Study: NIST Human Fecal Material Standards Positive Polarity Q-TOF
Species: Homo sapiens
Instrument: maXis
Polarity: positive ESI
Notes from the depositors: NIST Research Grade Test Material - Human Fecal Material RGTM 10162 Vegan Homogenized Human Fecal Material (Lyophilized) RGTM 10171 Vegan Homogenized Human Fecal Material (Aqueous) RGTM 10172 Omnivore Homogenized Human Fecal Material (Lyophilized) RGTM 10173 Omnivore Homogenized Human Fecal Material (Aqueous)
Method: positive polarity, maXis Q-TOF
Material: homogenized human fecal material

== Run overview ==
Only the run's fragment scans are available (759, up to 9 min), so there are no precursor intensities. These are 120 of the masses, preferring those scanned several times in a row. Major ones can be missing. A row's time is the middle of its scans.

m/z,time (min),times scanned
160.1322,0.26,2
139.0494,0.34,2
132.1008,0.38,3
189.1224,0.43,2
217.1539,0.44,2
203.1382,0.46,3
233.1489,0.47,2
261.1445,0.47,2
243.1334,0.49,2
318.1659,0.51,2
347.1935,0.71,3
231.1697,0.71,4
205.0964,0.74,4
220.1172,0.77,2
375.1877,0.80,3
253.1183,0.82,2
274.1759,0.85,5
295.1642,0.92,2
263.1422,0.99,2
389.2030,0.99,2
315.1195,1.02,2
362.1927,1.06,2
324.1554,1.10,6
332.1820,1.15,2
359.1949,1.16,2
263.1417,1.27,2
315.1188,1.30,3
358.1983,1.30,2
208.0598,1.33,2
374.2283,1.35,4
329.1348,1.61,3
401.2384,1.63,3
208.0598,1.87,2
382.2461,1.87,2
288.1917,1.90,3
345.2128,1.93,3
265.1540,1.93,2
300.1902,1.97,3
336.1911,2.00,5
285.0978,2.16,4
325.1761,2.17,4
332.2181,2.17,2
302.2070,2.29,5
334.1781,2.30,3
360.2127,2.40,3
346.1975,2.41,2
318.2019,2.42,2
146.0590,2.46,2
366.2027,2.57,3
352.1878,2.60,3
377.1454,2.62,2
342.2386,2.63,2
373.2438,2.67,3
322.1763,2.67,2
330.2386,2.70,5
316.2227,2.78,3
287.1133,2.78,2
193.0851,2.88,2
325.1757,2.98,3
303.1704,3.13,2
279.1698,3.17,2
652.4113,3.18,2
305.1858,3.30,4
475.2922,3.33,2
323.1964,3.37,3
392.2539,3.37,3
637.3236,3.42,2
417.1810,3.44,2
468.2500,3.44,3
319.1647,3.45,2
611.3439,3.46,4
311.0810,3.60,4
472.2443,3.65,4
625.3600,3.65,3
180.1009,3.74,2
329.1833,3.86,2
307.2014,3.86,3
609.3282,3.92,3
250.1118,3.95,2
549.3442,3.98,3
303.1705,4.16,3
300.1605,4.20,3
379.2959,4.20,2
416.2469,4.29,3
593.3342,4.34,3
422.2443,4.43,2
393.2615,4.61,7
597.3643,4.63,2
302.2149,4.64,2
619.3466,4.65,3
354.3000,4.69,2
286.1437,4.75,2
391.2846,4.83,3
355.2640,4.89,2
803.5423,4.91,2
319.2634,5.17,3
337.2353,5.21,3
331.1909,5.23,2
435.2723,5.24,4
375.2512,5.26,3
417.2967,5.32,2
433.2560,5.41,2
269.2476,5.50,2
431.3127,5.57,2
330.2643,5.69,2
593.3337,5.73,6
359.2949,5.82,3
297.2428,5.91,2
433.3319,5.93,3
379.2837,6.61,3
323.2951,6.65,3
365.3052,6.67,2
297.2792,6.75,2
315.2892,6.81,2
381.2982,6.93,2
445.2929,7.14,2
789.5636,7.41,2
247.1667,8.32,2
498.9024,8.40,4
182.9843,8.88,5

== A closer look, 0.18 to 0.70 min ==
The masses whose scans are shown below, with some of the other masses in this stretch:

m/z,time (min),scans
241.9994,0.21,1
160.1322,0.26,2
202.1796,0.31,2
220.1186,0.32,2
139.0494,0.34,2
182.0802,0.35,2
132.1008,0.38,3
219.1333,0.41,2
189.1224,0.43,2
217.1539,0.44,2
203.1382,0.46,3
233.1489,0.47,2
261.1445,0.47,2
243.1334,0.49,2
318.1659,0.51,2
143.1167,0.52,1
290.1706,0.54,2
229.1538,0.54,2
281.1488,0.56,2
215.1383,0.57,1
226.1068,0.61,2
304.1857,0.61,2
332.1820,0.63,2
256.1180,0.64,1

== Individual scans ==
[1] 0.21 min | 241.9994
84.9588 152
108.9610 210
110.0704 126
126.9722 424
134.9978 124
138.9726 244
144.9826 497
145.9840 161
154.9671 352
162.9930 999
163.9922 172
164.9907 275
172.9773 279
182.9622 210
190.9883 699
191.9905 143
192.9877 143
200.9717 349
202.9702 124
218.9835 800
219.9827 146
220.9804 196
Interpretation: Reads as inorganic or metal-containing ion. Estimated probability 0.80.

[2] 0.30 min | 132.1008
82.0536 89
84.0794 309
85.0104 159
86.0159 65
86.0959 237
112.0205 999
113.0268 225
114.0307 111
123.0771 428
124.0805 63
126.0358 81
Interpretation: C6H14NO2+; most likely C6H13NO2 as [M+H]+. No structure assigned. Some main peaks are unassigned, so the spectrum may be mixed.

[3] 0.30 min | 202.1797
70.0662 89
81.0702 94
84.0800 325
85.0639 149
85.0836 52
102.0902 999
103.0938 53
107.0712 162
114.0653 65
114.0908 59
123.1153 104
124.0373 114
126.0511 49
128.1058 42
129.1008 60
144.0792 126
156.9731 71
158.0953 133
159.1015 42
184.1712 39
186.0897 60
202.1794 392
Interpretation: Tentatively 4-Hydroxy-1-(2-hydroxyethyl)-2,2,6,6-tetramethylpiperidine, CC1(C)CC(O)CC(C)(C)N1CCO or a related isomer (C11H23NO2, [M+H]+). Estimated probability 0.51.
Assigned peaks: 202.1794 = C11H24NO2+ (precursor); 128.1058 = C7H14NO+ (C4H10O lost); 123.1153 = C9H15+; 114.0908 = C6H12NO+ (C5H12O lost); 102.0902 = C5H12NO+ (C6H12O lost); 85.0639 = C5H9O+ (C6H15NO lost); 84.0800 = C5H10N+ (C6H14O2 lost); 81.0702 = C6H9+
Ranked candidates for C11H23NO2 [M+H]+: 4-Hydroxy-1-(2-hydroxyethyl)-2,2,6,6-tetramethylpiperidine, CC1(C)CC(O)CC(C)(C)N1CCO, p=0.32; 1-(1-hydroxyethyl)-2,2,6,6-tetramethylpiperidin-4-ol, CC(O)N1C(C)(C)CC(O)CC1(C)C, p=0.06; other, p=0.62

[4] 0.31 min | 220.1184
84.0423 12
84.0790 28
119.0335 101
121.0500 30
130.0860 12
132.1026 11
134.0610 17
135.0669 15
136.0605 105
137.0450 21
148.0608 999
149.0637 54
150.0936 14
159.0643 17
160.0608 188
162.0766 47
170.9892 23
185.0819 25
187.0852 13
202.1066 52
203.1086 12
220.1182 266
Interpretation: Tentatively Zeatin, CC(=CCNc1nc[nH]c2ncnc1-2)CO (C10H13N5O, [M+H]+). Estimated probability 0.58. Likely class: Imidazopyrimidines.
Assigned peaks: 220.1182 = C10H14N5O+ (precursor); 202.1066 = C10H12N5+ (H2O lost); 162.0766 = C7H8N5+ (C3H6O lost); 160.0608 = C7H6N5+ (C3H8O lost); 148.0608 = C6H6N5+ (C4H8O lost); 136.0605 = C5H6N5+ (C5H8O lost); 119.0335 = C5H3N4+ (C5H11NO lost)
Ranked candidates for C10H13N5O [M+H]+: Zeatin, CC(=CCNc1nc[nH]c2ncnc1-2)CO, p=0.58; 3-ethyl-1-(7H-purin-6-yl)azetidin-3-ol, CCC1(O)CN(c2ncnc3nc[nH]c23)C1, p=0.09; other, p=0.33

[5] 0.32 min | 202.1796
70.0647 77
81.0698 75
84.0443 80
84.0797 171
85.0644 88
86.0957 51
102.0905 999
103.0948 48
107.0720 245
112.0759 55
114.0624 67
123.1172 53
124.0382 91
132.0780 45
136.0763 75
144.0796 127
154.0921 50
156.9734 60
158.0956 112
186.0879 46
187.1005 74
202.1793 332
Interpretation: C11H24NO2+; most likely C11H23NO2 as [M+H]+. No structure assigned. Estimated probability 0.80.
Assigned peaks: 202.1793 = C11H24NO2+ (precursor); 102.0905 = C5H12NO+ (C6H12O lost); 86.0957 = C5H12N+ (C6H12O2 lost); 85.0644 = C5H9O+ (C6H15NO lost); 84.0797 = C5H10N+ (C6H14O2 lost); 84.0443 = C4H6NO+; 81.0698 = C6H9+; 70.0647 = C4H8N+ (C7H16O2 lost)
Ranked candidates for C11H23NO2 [M+H]+: 4-Hydroxy-1-(2-hydroxyethyl)-2,2,6,6-tetramethylpiperidine, CC1(C)CC(O)CC(C)(C)N1CCO, p=0.32; 1-(1-hydroxyethyl)-2,2,6,6-tetramethylpiperidin-4-ol, CC(O)N1C(C)(C)CC(O)CC1(C)C, p=0.06; other, p=0.62

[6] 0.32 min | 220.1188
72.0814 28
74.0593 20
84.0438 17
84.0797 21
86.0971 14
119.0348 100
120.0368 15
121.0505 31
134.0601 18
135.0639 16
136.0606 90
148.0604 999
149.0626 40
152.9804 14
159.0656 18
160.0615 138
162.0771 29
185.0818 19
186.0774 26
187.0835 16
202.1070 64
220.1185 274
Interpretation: Tentatively Zeatin, CC(=CCNc1nc[nH]c2ncnc1-2)CO (C10H13N5O, [M+H]+). Estimated probability 0.57. Likely class: Imidazopyrimidines.
Assigned peaks: 220.1185 = C10H14N5O+ (precursor); 202.1070 = C10H12N5+ (H2O lost); 160.0615 = C7H6N5+ (C3H8O lost); 148.0604 = C6H6N5+ (C4H8O lost); 136.0606 = C5H6N5+ (C5H8O lost); 119.0348 = C5H3N4+ (C5H11NO lost)
Ranked candidates for C10H13N5O [M+H]+: Zeatin, CC(=CCNc1nc[nH]c2ncnc1-2)CO, p=0.57; 3-ethyl-1-(7H-purin-6-yl)azetidin-3-ol, CCC1(O)CN(c2ncnc3nc[nH]c23)C1, p=0.09; other, p=0.34

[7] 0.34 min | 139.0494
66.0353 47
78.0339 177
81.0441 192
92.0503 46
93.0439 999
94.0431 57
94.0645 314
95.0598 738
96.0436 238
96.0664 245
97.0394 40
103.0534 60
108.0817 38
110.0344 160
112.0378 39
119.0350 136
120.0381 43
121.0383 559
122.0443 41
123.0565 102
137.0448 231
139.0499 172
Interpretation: Likely Urocanic acid, O=C(O)C=Cc1cnc[nH]1 (C6H6N2O2, [M+H]+). Estimated probability 0.79. Likely class: Azoles.
Assigned peaks: 121.0383 = C6H5N2O+ (H2O lost); 97.0394 = C4H5N2O+ (C2H2O lost); 96.0436 = C5H6NO+ (HNCO lost); 95.0598 = C5H7N2+ (CO2 lost); 93.0439 = C5H5N2+ (CH2O2 lost); 81.0441 = C4H5N2+ (C2H2O2 lost); 78.0339 = C5H4N+ (CH3NO2 lost)
Ranked candidates for C6H6N2O2 [M+H]+: Urocanic acid, O=C(O)C=Cc1cnc[nH]1, p=0.79; 2-(1H-pyrimidin-6-ylidene)acetic acid, O=C(O)C=C1C=CN=CN1, p=0.06; other, p=0.15

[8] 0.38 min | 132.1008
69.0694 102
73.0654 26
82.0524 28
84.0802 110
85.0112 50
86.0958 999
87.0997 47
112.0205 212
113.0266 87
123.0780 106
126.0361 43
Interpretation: Tentative composition C6H14NO2+. This spectrum alone may not be enough to confirm it. Estimated probability 0.53.
Assigned peaks: 86.0958 = C5H12N+ (CH2O2 lost); 84.0802 = C5H10N+ (CH4O2 lost); 69.0694 = C5H9+ (CH5NO2 lost)
Ranked candidates for C6H13NO2 [M+H]+: Leucine, CC(C)CC(N)C(=O)O, p=0.07; Isoleucine, CCC(C)C(N)C(=O)O, p=0.03; Norleucine, CCCCC(N)C(=O)O, p=0.03; other, p=0.87

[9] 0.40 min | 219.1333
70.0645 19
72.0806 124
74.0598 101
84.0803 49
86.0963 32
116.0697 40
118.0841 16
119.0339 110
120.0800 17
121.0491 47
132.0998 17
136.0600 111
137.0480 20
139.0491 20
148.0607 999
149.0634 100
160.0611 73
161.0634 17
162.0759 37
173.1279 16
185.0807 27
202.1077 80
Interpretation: Tentative composition C9H19N2O4+. This scan alone may not settle the call.

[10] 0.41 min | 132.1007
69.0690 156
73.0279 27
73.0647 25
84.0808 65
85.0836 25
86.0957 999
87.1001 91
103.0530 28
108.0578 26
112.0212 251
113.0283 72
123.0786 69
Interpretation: C6H14NO2+; most likely C6H13NO2 as [M+H]+. No structure assigned. Estimated probability 0.73. Likely class: Carboxylic acids and derivatives.
Assigned peaks: 86.0957 = C5H12N+ (CH2O2 lost); 84.0808 = C5H10N+ (CH4O2 lost); 69.0690 = C5H9+ (CH5NO2 lost)
Ranked candidates for C6H13NO2 [M+H]+: Isoleucine, CCC(C)C(N)C(=O)O, p=0.18; Leucine, CC(C)CC(N)C(=O)O, p=0.08; Norleucine, CCCCC(N)C(=O)O, p=0.05; other, p=0.69

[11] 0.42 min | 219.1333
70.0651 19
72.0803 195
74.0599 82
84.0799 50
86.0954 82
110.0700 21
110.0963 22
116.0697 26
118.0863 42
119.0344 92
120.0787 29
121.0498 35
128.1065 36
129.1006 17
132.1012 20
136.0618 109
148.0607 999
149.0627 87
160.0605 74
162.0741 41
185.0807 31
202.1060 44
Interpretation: Tentative composition C9H19N2O4+. This scan alone may not settle the call.

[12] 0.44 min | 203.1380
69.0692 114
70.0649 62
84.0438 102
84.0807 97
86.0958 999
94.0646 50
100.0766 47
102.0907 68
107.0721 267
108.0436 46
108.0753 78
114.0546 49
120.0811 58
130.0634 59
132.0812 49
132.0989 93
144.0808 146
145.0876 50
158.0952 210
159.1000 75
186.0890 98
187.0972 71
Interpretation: C9H19N2O3+; most likely C9H18N2O3 as [M+H]+. No structure assigned. Estimated probability 0.70.
Assigned peaks: 114.0546 = C5H8NO2+ (C4H11NO lost); 108.0436 = C6H6NO+; 107.0721 = C7H9N+•; 102.0907 = C5H12NO+ (C4H7NO2 lost); 94.0646 = C6H8N+; 86.0958 = C5H12N+ (C4H7NO3 lost); 84.0807 = C5H10N+ (C4H9NO3 lost); 84.0438 = C4H6NO+ (C5H13NO2 lost); 70.0649 = C4H8N+ (C5H11NO3 lost); 69.0692 = C5H9+ (C4H10N2O3 lost)

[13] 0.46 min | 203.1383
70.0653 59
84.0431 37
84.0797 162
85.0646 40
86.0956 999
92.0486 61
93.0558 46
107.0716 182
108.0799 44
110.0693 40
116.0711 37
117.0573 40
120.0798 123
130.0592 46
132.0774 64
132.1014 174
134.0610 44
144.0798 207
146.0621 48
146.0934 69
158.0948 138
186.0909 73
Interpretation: C9H19N2O3+; most likely C9H18N2O3 as [M+H]+. No structure assigned. Estimated probability 0.80. Likely class: Carboxylic acids and derivatives.
Assigned peaks: 132.1014 = C6H14NO2+ (C3H5NO lost); 108.0799 = C7H10N+; 107.0716 = C7H9N+•; 92.0486 = C6H6N+; 86.0956 = C5H12N+ (C4H7NO3 lost); 85.0646 = C5H9O+ (C4H10N2O2 lost); 84.0797 = C5H10N+ (C4H9NO3 lost); 70.0653 = C4H8N+ (C5H11NO3 lost)
Ranked candidates for C9H18N2O3 [M+H]+: Ala-Ile, CCC(C)C(NC(=O)C(C)N)C(=O)O, p=0.11; 2-(3-aminopropanoylamino)-3-methylpentanoic acid, CCC(C)C(NC(=O)CCN)C(=O)O, p=0.05; Leu-ala, CC(C)CC(N)C(=O)NC(C)C(=O)O, p=0.04; other, p=0.80

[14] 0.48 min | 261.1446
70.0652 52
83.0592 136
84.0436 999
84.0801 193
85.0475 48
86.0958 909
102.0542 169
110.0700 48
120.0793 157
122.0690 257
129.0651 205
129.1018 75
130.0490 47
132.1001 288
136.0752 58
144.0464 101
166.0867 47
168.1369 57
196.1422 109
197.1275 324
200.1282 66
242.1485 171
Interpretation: C11H21N2O5+; most likely C11H20N2O5 as [M+H]+. No structure assigned. Estimated probability 0.94. Likely class: Carboxylic acids and derivatives.
Assigned peaks: 197.1275 = C10H17N2O2+ (CH2O2 + H2O lost); 168.1369 = C10H18NO+ (CH3NO4 lost); 136.0752 = C8H10NO+; 132.1001 = C6H14NO2+ (C5H7NO3 lost); 130.0490 = C5H8NO3+ (C6H13NO2 lost); 129.1018 = C6H13N2O+ (C5H8O4 lost); 129.0651 = C5H9N2O2+ (C6H12O3 lost); 102.0542 = C4H8NO2+ (C7H13NO3 lost); 86.0958 = C5H12N+ (C6H9NO5 lost); 84.0801 = C5H10N+ (C6H11NO5 lost); 84.0436 = C4H6NO+ (C7H15NO4 lost); 83.0592 = C4H7N2+ (C7H14O5 lost); 70.0652 = C4H8N+ (C7H13NO5 lost)
Ranked candidates for C11H20N2O5 [M+H]+: Glu-Leu, CC(C)CC(NC(=O)C(N)CCC(=O)O)C(=O)O, p=0.50; glutamylisoleucine, CCC(C)C(NC(=O)C(N)CCC(=O)O)C(=O)O, p=0.04; other, p=0.46

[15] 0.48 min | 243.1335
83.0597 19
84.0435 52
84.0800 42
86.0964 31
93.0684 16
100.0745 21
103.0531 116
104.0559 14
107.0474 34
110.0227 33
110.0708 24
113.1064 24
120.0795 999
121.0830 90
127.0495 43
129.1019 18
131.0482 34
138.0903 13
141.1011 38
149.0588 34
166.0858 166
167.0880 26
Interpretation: Appears at about the same time as scan 14, and the two masses fit one molecule, C11H20N2O5, as [M+H]+ there and [M+H-H2O]+ here. That would make the ion C11H19N2O4+.
Assigned peaks: 166.0858 = C9H12NO2+ (C2H7NO2 lost); 127.0495 = C5H7N2O2+ (C6H12O2 lost); 103.0531 = C8H7+; 84.0800 = C5H10N+ (C6H9NO4 lost); 84.0435 = C4H6NO+ (C7H13NO3 lost)

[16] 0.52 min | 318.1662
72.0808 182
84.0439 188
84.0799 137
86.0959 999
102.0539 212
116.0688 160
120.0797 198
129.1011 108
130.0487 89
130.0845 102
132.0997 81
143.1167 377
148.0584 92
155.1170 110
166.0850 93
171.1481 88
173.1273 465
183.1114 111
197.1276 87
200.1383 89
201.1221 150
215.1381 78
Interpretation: C13H24N3O6+; most likely C13H23N3O6 as [M+H]+. No structure assigned. Estimated probability 0.98.
Assigned peaks: 215.1381 = C10H19N2O3+ (C3H5NO3 lost); 201.1221 = C9H17N2O3+ (C4H7NO3 lost); 200.1383 = C9H18N3O2+ (C4H6O4 lost); 197.1276 = C10H17N2O2+ (C3H7NO4 lost); 183.1114 = C9H15N2O2+ (C4H9NO4 lost); 173.1273 = C8H17N2O2+ (C5H7NO4 lost); 171.1481 = C9H19N2O+ (C4H5NO5 lost); 166.0850 = C9H12NO2+ (C4H12N2O4 lost); 155.1170 = C8H15N2O+ (C5H9NO5 lost); 148.0584 = C5H10NO4+ (C8H14N2O2 lost); 143.1167 = C7H15N2O+ (C6H9NO5 lost); 130.0845 = C6H12NO2+ (C7H12N2O4 lost); 130.0487 = C5H8NO3+ (C8H16N2O3 lost); 129.1011 = C6H13N2O+ (C7H11NO5 lost); 116.0688 = C5H10NO2+; 102.0539 = C4H8NO2+; 86.0959 = C5H12N+; 84.0799 = C5H10N+; 84.0439 = C4H6NO+; 72.0808 = C4H10N+

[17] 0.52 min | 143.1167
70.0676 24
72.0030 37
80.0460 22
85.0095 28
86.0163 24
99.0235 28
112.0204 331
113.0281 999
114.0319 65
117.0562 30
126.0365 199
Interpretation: Tentative composition C7H15N2O+. Possibly formed in the source. Some main peaks are unassigned, so the spectrum may be mixed.

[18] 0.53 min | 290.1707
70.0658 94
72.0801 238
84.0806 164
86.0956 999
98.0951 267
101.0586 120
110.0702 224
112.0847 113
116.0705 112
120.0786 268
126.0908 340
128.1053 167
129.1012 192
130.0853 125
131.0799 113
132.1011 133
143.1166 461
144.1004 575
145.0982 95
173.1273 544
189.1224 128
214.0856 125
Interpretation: C12H24N3O5+; most likely C12H23N3O5 as [M+H]+. No structure assigned. Estimated probability 0.91.
Assigned peaks: 189.1224 = C8H17N2O3+ (C4H7NO2 lost); 173.1273 = C8H17N2O2+ (C4H7NO3 lost); 144.1004 = C7H14NO2+ (C5H10N2O3 lost); 143.1166 = C7H15N2O+ (C5H9NO4 lost); 132.1011 = C6H14NO2+ (C6H10N2O3 lost); 131.0799 = C5H11N2O2+ (C7H13NO3 lost); 130.0853 = C6H12NO2+ (C6H12N2O3 lost); 129.1012 = C6H13N2O+ (C6H11NO4 lost); 128.1053 = C7H14NO+ (C5H10N2O4 lost); 126.0908 = C7H12NO+ (C5H12N2O4 lost); 116.0705 = C5H10NO2+ (C7H14N2O3 lost); 110.0702 = C5H8N3+ (C7H16O5 lost); 101.0586 = C5H9O2+ (C7H15N3O3 lost); 98.0951 = C6H12N+ (C6H12N2O5 lost); 86.0956 = C5H12N+; 84.0806 = C5H10N+; 72.0801 = C4H10N+; 70.0658 = C4H8N+

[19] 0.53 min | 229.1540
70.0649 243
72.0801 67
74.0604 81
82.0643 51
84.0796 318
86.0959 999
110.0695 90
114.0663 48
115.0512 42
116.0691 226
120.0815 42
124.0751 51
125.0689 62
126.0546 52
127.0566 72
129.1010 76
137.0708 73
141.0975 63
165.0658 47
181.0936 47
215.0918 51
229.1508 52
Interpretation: C11H21N2O3+; most likely C11H20N2O3 as [M+H]+. No structure assigned. Estimated probability 0.81. Likely class: Carboxylic acids and derivatives.
Assigned peaks: 229.1508 = C11H21N2O3+ (precursor); 129.1010 = C6H13N2O+ (C5H8O2 lost); 126.0546 = C6H8NO2+ (C5H13NO lost); 125.0689 = C6H9N2O+ (C5H12O2 lost); 124.0751 = C7H10NO+ (C4H11NO2 lost); 116.0691 = C5H10NO2+ (C6H11NO lost); 86.0959 = C5H12N+ (C6H9NO3 lost); 84.0796 = C5H10N+ (C6H11NO3 lost); 82.0643 = C5H8N+ (C6H13NO3 lost); 74.0604 = C3H8NO+ (C8H13NO2 lost); 72.0801 = C4H10N+ (C7H11NO3 lost); 70.0649 = C4H8N+ (C7H13NO3 lost)

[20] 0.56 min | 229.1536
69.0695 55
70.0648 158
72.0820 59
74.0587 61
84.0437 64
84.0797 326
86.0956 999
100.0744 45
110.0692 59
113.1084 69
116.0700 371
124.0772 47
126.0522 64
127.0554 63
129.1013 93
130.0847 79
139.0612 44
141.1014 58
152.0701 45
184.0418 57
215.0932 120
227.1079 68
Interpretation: C11H21N2O3+; most likely C11H20N2O3 as [M+H]+. No structure assigned. Estimated probability 0.77. Likely class: Carboxylic acids and derivatives.
Assigned peaks: 152.0701 = C8H10NO2+; 141.1014 = C7H13N2O+ (C4H8O2 lost); 130.0847 = C6H12NO2+ (C5H9NO lost); 129.1013 = C6H13N2O+ (C5H8O2 lost); 116.0700 = C5H10NO2+ (C6H11NO lost); 100.0744 = C5H10NO+ (C6H11NO2 lost); 86.0956 = C5H12N+ (C6H9NO3 lost); 84.0797 = C5H10N+ (C6H11NO3 lost); 84.0437 = C4H6NO+ (C7H15NO2 lost); 74.0587 = C3H8NO+ (C8H13NO2 lost); 70.0648 = C4H8N+ (C7H13NO3 lost); 69.0695 = C5H9+ (C6H12N2O3 lost)

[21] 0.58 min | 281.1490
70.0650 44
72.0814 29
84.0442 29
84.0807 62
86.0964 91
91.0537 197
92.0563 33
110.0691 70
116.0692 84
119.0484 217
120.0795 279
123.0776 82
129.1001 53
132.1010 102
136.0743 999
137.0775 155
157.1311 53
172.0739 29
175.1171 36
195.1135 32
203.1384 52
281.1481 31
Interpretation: Tentatively Tyrosyl-Valine, CC(C)C(NC(=O)C(N)Cc1ccc(O)cc1)C(=O)O or a related isomer (C14H20N2O4, [M+H]+). Estimated probability 0.52. Likely class: Carboxylic acids and derivatives.
Assigned peaks: 281.1481 = C14H21N2O4+ (precursor); 136.0743 = C8H10NO+ (C6H11NO3 lost); 132.1010 = C6H14NO2+ (C8H7NO2 lost); 129.1001 = C6H13N2O+ (C8H8O3 lost); 119.0484 = C8H7O+ (C6H14N2O3 lost); 116.0692 = C5H10NO2+ (C9H11NO2 lost); 91.0537 = C7H7+ (C7H14N2O4 lost); 86.0964 = C5H12N+ (C9H9NO4 lost); 84.0807 = C5H10N+ (C9H11NO4 lost); 70.0650 = C4H8N+

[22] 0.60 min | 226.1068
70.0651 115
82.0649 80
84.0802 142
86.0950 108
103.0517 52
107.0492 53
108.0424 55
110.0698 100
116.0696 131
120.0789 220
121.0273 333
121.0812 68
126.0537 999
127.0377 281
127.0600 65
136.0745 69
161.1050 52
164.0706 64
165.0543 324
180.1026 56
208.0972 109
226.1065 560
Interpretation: C11H16NO4+; most likely C11H15NO4 as [M+H]+. No structure assigned. Estimated probability 0.89.
Assigned peaks: 226.1065 = C11H16NO4+ (precursor); 165.0543 = C9H9O3+ (C2H7NO lost); 164.0706 = C9H10NO2+ (C2H6O2 lost); 136.0745 = C8H10NO+ (C3H6O3 lost); 127.0377 = C6H7O3+ (C5H9NO lost); 126.0537 = C6H8NO2+ (C5H8O2 lost); 121.0273 = C7H5O2+ (C4H11NO2 lost); 116.0696 = C5H10NO2+ (C6H6O2 lost); 107.0492 = C7H7O+ (C4H9NO3 lost); 86.0950 = C5H12N+ (C6H4O4 lost); 84.0802 = C5H10N+ (C6H6O4 lost); 82.0649 = C5H8N+ (C6H8O4 lost); 70.0651 = C4H8N+ (C7H8O4 lost)

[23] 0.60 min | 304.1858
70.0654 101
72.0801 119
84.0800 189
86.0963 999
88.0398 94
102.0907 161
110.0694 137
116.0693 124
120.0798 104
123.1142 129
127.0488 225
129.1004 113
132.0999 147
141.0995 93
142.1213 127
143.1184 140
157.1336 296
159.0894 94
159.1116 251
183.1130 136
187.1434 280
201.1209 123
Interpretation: C13H26N3O5+; most likely C13H25N3O5 as [M+H]+. No structure assigned. Estimated probability 0.93.
Assigned peaks: 201.1209 = C9H17N2O3+ (C4H9NO2 lost); 187.1434 = C9H19N2O2+ (C4H7NO3 lost); 159.1116 = C7H15N2O2+ (C6H11NO3 lost); 159.0894 = C10H11N2+; 157.1336 = C8H17N2O+ (C5H9NO4 lost); 142.1213 = C8H16NO+ (C5H10N2O4 lost); 132.0999 = C6H14NO2+ (C7H12N2O3 lost); 129.1004 = C6H13N2O+ (C7H13NO4 lost); 127.0488 = C5H7N2O2+ (C8H19NO3 lost); 116.0693 = C5H10NO2+ (C8H16N2O3 lost); 110.0694 = C5H8N3+ (C8H18O5 lost); 102.0907 = C5H12NO+; 88.0398 = C3H6NO2+; 86.0963 = C5H12N+; 84.0800 = C5H10N+; 72.0801 = C4H10N+; 70.0654 = C4H8N+

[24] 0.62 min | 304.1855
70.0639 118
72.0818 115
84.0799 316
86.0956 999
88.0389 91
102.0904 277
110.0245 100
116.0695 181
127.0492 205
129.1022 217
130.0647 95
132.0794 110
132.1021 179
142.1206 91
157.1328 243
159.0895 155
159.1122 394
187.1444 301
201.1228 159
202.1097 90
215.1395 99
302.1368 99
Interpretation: C13H26N3O5+; most likely C13H25N3O5 as [M+H]+. No structure assigned. Estimated probability 0.73.
Assigned peaks: 201.1228 = C9H17N2O3+ (C4H9NO2 lost); 159.1122 = C7H15N2O2+ (C6H11NO3 lost); 159.0895 = C10H11N2+; 157.1328 = C8H17N2O+ (C5H9NO4 lost); 142.1206 = C8H16NO+ (C5H10N2O4 lost); 132.1021 = C6H14NO2+ (C7H12N2O3 lost); 132.0794 = C9H10N+; 130.0647 = C9H8N+; 129.1022 = C6H13N2O+ (C7H13NO4 lost); 127.0492 = C5H7N2O2+ (C8H19NO3 lost); 116.0695 = C5H10NO2+ (C8H16N2O3 lost); 102.0904 = C5H12NO+; 88.0389 = C3H6NO2+; 86.0956 = C5H12N+; 84.0799 = C5H10N+; 70.0639 = C4H8N+

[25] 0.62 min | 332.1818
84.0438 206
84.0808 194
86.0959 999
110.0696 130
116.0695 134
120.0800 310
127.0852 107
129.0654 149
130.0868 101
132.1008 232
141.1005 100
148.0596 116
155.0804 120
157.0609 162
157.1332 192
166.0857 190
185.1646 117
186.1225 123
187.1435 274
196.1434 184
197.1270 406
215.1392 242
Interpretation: C14H26N3O6+; most likely C14H25N3O6 as [M+H]+. No structure assigned. Estimated probability 0.76.
Assigned peaks: 215.1392 = C13H17N3+•; 197.1270 = C10H17N2O2+ (C4H9NO4 lost); 196.1434 = C10H18N3O+ (C4H8O5 lost); 187.1435 = C9H19N2O2+ (C5H7NO4 lost); 186.1225 = C8H16N3O2+ (C6H10O4 lost); 185.1646 = C10H21N2O+ (C4H5NO5 lost); 166.0857 = C9H12NO2+ (C5H14N2O4 lost); 157.1332 = C8H17N2O+ (C6H9NO5 lost); 155.0804 = C7H11N2O2+ (C7H15NO4 lost); 148.0596 = C5H10NO4+ (C9H16N2O2 lost); 141.1005 = C7H13N2O+ (C7H13NO5 lost); 132.1008 = C6H14NO2+; 129.0654 = C5H9N2O2+; 127.0852 = C6H11N2O+; 116.0695 = C5H10NO2+; 110.0696 = C5H8N3+; 86.0959 = C5H12N+; 84.0808 = C5H10N+; 84.0438 = C4H6NO+

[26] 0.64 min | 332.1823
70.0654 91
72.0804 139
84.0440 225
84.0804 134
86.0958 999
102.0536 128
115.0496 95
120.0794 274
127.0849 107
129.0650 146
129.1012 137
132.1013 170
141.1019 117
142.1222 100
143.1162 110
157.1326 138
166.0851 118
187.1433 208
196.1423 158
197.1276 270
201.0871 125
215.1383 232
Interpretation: Tentative composition C14H26N3O6+. Estimated probability 0.55.
Assigned peaks: 215.1383 = C10H19N2O3+ (C4H7NO3 lost); 201.0871 = C8H13N2O4+ (C6H13NO2 lost); 197.1276 = C10H17N2O2+ (C4H9NO4 lost); 196.1423 = C10H18N3O+ (C4H8O5 lost); 187.1433 = C9H19N2O2+ (C5H7NO4 lost); 166.0851 = C9H12NO2+ (C5H14N2O4 lost); 157.1326 = C8H17N2O+ (C6H9NO5 lost); 143.1162 = C7H15N2O+ (C7H11NO5 lost); 142.1222 = C8H16NO+ (C6H10N2O5 lost); 141.1019 = C7H13N2O+ (C7H13NO5 lost); 132.1013 = C6H14NO2+; 129.1012 = C6H13N2O+; 129.0650 = C5H9N2O2+; 127.0849 = C6H11N2O+; 115.0496 = C4H7N2O2+; 102.0536 = C4H8NO2+; 86.0958 = C5H12N+; 84.0804 = C5H10N+; 84.0440 = C4H6NO+; 72.0804 = C4H10N+; 70.0654 = C4H8N+

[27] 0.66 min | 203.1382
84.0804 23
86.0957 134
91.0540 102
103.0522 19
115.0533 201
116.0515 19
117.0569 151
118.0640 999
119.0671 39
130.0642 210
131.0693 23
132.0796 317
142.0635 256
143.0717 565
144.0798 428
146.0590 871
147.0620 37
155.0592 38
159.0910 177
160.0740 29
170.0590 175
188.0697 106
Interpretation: Tentatively Ala-Leu, CC(C)CC(NC(=O)C(C)N)C(=O)O or a related isomer (C9H18N2O3, [M+H]+).

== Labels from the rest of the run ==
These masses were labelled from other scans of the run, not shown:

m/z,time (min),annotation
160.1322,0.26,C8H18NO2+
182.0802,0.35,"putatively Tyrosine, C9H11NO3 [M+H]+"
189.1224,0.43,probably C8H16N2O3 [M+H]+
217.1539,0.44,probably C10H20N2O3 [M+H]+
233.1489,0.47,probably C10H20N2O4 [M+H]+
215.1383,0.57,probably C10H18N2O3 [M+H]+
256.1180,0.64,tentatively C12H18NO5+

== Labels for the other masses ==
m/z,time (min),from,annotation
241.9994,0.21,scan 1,probably an inorganic or metal-containing ion
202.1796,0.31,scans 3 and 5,"tentatively 4-Hydroxy-1-(2-hydroxyethyl)-2,2,6,6-tetramethylpiperidine or an isomer, C11H23NO2 [M+H]+, usually a lab contaminant"
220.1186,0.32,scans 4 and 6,"tentatively Zeatin, C10H13N5O [M+H]+"
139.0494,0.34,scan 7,"likely Urocanic acid, C6H6N2O2 [M+H]+"
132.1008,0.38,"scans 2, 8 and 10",probably C6H13NO2 [M+H]+ (the spectrum may be mixed)
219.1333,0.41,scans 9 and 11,tentatively C9H19N2O4+
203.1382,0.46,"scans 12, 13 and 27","tentatively Ala-Leu or an isomer, C9H18N2O3 [M+H]+"
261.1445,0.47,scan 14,probably C11H20N2O5 [M+H]+
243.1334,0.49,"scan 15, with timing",probably [M+H-H2O]+ of the molecule that gives 261.1445 (C11H20N2O5)
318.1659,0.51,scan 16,probably C13H23N3O6 [M+H]+
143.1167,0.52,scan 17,tentatively C7H15N2O+ (the spectrum may be mixed)
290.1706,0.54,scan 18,probably C12H23N3O5 [M+H]+
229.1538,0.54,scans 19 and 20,probably C11H20N2O3 [M+H]+
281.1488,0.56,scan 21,"tentatively Tyrosyl-Valine or an isomer, C14H20N2O4 [M+H]+"
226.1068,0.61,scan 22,probably C11H15NO4 [M+H]+
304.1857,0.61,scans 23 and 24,probably C13H25N3O5 [M+H]+
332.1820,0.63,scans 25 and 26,probably C14H25N3O6 [M+H]+

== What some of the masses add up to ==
- At 0.47 min, 2 masses probably come from one molecule, C11H20N2O5: 261.1445 [M+H]+ and 243.1334 [M+H-H2O]+.